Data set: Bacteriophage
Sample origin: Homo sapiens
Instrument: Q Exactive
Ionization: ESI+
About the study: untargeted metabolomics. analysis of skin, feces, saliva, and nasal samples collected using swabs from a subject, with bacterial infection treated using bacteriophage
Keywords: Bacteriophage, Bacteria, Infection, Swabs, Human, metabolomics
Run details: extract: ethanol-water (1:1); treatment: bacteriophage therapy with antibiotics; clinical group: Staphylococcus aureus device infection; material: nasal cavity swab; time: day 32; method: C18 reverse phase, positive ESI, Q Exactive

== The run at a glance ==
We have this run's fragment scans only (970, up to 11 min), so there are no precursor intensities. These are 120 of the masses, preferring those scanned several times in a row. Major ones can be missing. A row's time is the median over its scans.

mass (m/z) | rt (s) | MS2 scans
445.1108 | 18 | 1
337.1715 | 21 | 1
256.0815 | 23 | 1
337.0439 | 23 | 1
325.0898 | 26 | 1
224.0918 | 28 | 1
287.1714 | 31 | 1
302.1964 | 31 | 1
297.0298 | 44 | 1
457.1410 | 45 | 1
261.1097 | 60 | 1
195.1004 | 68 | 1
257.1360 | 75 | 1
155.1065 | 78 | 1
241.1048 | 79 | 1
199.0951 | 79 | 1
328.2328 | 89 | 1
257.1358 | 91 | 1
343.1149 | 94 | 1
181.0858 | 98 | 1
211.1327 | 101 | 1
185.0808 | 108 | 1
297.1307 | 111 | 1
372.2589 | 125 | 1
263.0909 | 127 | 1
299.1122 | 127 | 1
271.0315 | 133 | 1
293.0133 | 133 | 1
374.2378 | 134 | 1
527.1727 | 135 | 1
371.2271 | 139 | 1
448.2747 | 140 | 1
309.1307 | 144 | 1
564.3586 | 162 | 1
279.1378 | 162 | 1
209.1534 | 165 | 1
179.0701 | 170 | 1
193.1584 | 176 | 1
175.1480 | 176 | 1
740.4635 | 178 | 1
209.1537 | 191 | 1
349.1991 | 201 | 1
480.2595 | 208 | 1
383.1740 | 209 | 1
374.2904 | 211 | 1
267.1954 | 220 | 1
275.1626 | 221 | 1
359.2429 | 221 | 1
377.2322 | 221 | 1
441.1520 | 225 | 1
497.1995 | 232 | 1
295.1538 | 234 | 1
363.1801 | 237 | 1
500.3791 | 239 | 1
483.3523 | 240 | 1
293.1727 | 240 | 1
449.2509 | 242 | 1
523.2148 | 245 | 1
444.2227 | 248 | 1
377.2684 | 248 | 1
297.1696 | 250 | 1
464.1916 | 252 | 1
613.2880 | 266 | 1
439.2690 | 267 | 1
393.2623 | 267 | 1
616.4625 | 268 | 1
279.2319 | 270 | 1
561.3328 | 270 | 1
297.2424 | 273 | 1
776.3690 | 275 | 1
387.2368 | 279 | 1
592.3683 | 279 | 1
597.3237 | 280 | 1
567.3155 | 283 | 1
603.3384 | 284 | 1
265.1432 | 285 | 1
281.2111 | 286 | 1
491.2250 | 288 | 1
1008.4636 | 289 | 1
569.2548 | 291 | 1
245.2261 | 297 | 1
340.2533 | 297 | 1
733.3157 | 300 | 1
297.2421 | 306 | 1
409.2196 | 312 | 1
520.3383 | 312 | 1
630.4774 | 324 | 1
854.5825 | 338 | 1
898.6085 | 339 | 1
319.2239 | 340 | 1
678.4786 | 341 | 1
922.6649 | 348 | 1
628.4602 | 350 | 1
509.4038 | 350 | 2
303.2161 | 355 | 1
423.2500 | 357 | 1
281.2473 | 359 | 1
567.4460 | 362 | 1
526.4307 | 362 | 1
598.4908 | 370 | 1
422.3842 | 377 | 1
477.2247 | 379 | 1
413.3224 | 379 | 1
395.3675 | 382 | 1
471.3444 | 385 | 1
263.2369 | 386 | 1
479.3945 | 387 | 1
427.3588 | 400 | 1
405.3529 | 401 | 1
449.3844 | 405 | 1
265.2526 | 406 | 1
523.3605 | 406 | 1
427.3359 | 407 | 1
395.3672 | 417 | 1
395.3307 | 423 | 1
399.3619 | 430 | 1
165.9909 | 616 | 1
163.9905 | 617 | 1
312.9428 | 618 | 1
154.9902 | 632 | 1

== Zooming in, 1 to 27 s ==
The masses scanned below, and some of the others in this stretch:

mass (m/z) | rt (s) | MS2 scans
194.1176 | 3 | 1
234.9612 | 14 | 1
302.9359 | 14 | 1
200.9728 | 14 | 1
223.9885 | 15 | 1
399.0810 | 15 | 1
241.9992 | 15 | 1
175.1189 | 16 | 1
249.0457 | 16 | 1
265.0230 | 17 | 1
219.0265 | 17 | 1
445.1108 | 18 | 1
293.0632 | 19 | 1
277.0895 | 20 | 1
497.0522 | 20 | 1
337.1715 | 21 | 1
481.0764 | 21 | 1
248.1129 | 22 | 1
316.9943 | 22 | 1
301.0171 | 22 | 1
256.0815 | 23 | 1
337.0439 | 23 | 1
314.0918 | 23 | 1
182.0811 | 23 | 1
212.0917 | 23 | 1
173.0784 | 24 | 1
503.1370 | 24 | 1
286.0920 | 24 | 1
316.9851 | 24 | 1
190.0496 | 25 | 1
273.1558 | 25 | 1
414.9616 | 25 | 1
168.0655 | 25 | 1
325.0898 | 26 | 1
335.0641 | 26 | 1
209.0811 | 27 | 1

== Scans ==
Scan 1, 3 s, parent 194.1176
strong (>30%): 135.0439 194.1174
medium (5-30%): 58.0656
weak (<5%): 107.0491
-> Likely formula C11H16NO2 ([M]+, ion C11H16NO2+).
Peak formulas, by exact mass:
- 58.0656 = C3H8N+
- 135.0439 = C8H7O2+
- 194.1174 = C11H16NO2+ precursor
Candidates for C11H16NO2 [M]+, with the chance of each:
- (4-carboxyphenyl)methyl-trimethylazanium, C[N+](C)(C)Cc1ccc(C(=O)O)cc1 0.52
- (3-carboxyphenyl)methyl-trimethylazanium, C[N+](C)(C)Cc1cccc(C(=O)O)c1 0.06
- not listed 0.42

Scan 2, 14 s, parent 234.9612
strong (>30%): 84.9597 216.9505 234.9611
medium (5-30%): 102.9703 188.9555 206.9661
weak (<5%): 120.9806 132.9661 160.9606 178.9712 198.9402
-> Likely inorganic or metal-containing ion.

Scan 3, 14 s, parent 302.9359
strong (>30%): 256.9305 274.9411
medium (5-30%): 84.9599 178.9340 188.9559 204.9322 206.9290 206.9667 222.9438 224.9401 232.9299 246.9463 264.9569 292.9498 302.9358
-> Likely inorganic or metal-containing ion.

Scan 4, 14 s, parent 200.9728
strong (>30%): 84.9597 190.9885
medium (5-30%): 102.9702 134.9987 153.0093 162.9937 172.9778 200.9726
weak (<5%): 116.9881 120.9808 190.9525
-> Likely calcium adduct ion: CaC8H3NO3+.

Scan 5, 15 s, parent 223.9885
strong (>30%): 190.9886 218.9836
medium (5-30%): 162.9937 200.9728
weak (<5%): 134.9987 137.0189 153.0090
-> Likely metal adduct ion.

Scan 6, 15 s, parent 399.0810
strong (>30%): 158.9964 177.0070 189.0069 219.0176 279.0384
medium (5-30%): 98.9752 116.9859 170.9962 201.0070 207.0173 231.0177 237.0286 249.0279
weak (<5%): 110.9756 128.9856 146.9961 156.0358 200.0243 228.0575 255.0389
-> Likely metal adduct ion.

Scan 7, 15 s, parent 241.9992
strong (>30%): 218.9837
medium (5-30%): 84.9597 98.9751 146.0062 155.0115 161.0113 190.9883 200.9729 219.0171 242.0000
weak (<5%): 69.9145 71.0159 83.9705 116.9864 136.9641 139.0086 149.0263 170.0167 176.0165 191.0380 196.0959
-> Likely inorganic or metal-containing ion. A better scan would help confirm this.

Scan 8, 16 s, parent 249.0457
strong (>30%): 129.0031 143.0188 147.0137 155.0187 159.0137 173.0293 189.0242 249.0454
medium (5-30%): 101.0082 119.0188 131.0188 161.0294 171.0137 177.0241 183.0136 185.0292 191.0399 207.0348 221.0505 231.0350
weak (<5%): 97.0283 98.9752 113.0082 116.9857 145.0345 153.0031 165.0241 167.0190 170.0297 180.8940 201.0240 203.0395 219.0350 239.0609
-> Losses from the precursor: CO to 221.0505, C2H4O2 to 189.0242.

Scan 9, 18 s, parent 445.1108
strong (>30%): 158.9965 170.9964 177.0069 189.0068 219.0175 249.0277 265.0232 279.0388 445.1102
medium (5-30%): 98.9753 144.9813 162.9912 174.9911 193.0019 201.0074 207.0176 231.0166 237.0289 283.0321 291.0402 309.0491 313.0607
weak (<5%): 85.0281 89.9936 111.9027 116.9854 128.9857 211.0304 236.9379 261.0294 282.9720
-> Likely metal adduct ion.

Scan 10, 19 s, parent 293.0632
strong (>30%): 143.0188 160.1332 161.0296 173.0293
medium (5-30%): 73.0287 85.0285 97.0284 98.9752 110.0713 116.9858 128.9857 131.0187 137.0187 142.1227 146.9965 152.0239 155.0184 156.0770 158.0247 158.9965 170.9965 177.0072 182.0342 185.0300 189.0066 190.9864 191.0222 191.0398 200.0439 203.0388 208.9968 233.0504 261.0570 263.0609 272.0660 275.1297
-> Low-mass fragments fit 156.0770 C6H10N3O2+, 110.0713 C5H8N3+, 97.0284 C5H5O2+, 85.0285 C4H5O2+, 73.0287 C3H5O2+.

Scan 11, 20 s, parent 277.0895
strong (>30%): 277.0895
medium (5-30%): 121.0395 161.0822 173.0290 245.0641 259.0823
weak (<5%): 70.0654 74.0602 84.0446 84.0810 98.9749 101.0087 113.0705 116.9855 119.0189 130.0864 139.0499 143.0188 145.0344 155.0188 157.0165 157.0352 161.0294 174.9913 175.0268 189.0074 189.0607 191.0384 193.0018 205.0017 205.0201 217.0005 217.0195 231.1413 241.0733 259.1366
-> Losses from the precursor: CH4O to 245.0641. Low-mass fragments fit 161.0822 C8H9N4+, 139.0499 C6H7N2O2+, 130.0864 C6H12NO2+, 113.0705 C5H9N2O+, 84.0810 C5H10N+, 84.0446 C4H6NO+, 74.0602 C3H8NO+, 70.0654 C4H8N+. Commonly read as 84.0810 (lysine or pipecolate immonium), though other structures fit.

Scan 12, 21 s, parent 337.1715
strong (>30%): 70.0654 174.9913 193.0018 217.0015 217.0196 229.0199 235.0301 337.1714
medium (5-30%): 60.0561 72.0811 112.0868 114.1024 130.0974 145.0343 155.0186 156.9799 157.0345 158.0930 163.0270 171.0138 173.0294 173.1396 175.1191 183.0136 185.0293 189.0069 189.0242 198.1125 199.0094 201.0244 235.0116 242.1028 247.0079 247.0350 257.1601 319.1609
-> Likely calcium adduct ion: CaC14H33O4S+.

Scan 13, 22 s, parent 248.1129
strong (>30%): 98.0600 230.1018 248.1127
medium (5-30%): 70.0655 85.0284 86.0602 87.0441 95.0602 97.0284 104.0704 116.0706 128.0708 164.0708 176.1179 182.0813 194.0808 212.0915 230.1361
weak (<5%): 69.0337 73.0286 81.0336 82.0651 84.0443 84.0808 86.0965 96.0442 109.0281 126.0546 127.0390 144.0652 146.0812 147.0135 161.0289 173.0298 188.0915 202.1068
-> Composition C10H18NO6+; not identified further. Likely class: Carboxylic acids and derivatives.
Peak formulas, by exact mass:
- 69.0337 = C4H5O+
- 70.0655 = C4H8N+
- 73.0286 = C3H5O2+
- 81.0336 = C5H5O+
- 82.0651 = C5H8N+
- 84.0443 = C4H6NO+
- 84.0808 = C5H10N+
- 85.0284 = C4H5O2+
- 86.0602 = C4H8NO+
- 86.0965 = C5H12N+
- 87.0441 = C4H7O2+
- 96.0442 = C5H6NO+
- 97.0284 = C5H5O2+
- 98.0600 = C5H8NO+
- 104.0704 = C4H10NO2+
- 109.0281 = C6H5O2+
- 116.0706 = C5H10NO2+
- 126.0546 = C6H8NO2+
- 127.0390 = C6H7O3+
- 128.0708 = C6H10NO2+
- 144.0652 = C6H10NO3+
- 146.0812 = C6H12NO3+
- 164.0708 = C9H10NO2+
- 182.0813 = C9H12NO3+
- 188.0915 = C8H14NO4+
- 194.0808 = C10H12NO3+
- 202.1068 = C9H16NO4+
- 212.0915 = C10H14NO4+
- 230.1018 = C10H16NO5+
- 248.1127 = C10H18NO6+ precursor

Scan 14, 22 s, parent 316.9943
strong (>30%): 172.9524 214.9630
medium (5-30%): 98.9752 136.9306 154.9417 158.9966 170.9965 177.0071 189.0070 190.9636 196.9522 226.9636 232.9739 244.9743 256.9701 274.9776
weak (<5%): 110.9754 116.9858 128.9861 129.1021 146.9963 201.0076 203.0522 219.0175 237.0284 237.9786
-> Likely inorganic or metal-containing ion.

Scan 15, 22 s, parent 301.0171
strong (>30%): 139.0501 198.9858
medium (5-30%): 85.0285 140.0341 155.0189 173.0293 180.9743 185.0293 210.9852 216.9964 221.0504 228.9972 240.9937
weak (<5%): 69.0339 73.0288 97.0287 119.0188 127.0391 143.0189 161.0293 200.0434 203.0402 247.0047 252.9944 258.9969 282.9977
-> Low-mass fragments fit 85.0285 C4H5O2+.

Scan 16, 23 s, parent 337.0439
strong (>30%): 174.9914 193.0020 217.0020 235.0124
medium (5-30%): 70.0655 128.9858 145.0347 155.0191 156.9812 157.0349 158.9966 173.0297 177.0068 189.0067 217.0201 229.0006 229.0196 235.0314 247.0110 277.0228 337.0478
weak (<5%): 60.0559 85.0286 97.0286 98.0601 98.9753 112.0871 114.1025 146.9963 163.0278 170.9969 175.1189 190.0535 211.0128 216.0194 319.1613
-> Likely metal adduct ion.

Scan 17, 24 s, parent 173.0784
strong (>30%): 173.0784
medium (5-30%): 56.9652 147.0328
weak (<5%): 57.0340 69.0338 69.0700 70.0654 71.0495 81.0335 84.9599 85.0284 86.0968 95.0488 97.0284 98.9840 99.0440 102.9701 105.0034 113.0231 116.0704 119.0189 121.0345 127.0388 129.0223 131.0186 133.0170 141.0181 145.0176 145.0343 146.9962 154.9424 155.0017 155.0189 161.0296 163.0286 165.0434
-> Low-mass fragments fit 116.0704 C5H10NO2+, 113.0231 C5H5O3+, 99.0440 C5H7O2+, 97.0284 C5H5O2+, 70.0654 C4H8N+.

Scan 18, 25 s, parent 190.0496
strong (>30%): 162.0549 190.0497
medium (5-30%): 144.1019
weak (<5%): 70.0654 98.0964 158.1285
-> Likely formula C10H7NO3 ([M+H]+, ion C10H8NO3+). Likely class: Quinolines and derivatives.
Peak formulas, by exact mass:
- 162.0549 = C9H8NO2+
- 190.0497 = C10H8NO3+ precursor

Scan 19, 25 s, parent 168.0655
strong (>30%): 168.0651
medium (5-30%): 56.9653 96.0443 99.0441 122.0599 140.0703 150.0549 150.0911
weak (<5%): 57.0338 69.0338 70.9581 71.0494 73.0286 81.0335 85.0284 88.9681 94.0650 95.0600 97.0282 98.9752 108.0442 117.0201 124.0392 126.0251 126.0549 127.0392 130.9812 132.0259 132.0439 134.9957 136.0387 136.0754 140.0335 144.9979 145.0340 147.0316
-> Composition C8H10NO3+; not identified further.
Peak formulas, by exact mass:
- 57.0338 = C3H5O+
- 69.0338 = C4H5O+
- 71.0494 = C4H7O+
- 73.0286 = C3H5O2+
- 81.0335 = C5H5O+
- 85.0284 = C4H5O2+
- 94.0650 = C6H8N+
- 96.0443 = C5H6NO+
- 97.0282 = C5H5O2+
- 99.0441 = C5H7O2+
- 108.0442 = C6H6NO+
- 122.0599 = C7H8NO+
- 124.0392 = C6H6NO2+
- 126.0549 = C6H8NO2+
- 127.0392 = C6H7O3+
- 132.0439 = C8H6NO+
- 136.0387 = C7H6NO2+
- 140.0335 = C6H6NO3+
- 140.0703 = C7H10NO2+
- 150.0549 = C8H8NO2+
- 168.0651 = C8H10NO3+ precursor

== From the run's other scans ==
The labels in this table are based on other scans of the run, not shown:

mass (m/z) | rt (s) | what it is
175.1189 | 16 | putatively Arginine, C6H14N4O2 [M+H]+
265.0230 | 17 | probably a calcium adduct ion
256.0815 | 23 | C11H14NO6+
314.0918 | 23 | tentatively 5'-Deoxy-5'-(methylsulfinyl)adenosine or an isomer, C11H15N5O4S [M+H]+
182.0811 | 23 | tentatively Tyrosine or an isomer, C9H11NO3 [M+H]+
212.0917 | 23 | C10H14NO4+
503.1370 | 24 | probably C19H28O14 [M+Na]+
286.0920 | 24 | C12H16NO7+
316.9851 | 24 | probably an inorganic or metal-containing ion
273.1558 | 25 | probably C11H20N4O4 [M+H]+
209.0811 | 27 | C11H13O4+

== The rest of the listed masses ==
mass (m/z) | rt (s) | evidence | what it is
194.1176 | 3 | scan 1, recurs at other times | probably C11H16NO2 [M]+ (perhaps background, or a peak's tail)
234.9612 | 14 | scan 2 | probably an inorganic or metal-containing ion
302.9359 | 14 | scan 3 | probably an inorganic or metal-containing ion
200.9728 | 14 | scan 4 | probably a calcium adduct ion
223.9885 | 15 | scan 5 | probably a metal adduct ion
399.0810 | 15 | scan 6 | probably a metal adduct ion
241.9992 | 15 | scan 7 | probably an inorganic or metal-containing ion
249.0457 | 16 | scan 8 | unknown
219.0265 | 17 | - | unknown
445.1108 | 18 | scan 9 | probably a metal adduct ion
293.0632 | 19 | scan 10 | unknown
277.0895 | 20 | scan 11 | unknown
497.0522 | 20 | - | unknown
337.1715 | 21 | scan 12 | probably a calcium adduct ion
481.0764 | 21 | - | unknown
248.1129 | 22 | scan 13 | C10H18NO6+
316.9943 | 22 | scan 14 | probably an inorganic or metal-containing ion
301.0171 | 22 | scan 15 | unknown
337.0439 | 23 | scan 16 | probably a metal adduct ion
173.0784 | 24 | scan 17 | unknown
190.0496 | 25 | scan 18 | probably C10H7NO3 [M+H]+
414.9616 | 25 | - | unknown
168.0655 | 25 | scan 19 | C8H10NO3+
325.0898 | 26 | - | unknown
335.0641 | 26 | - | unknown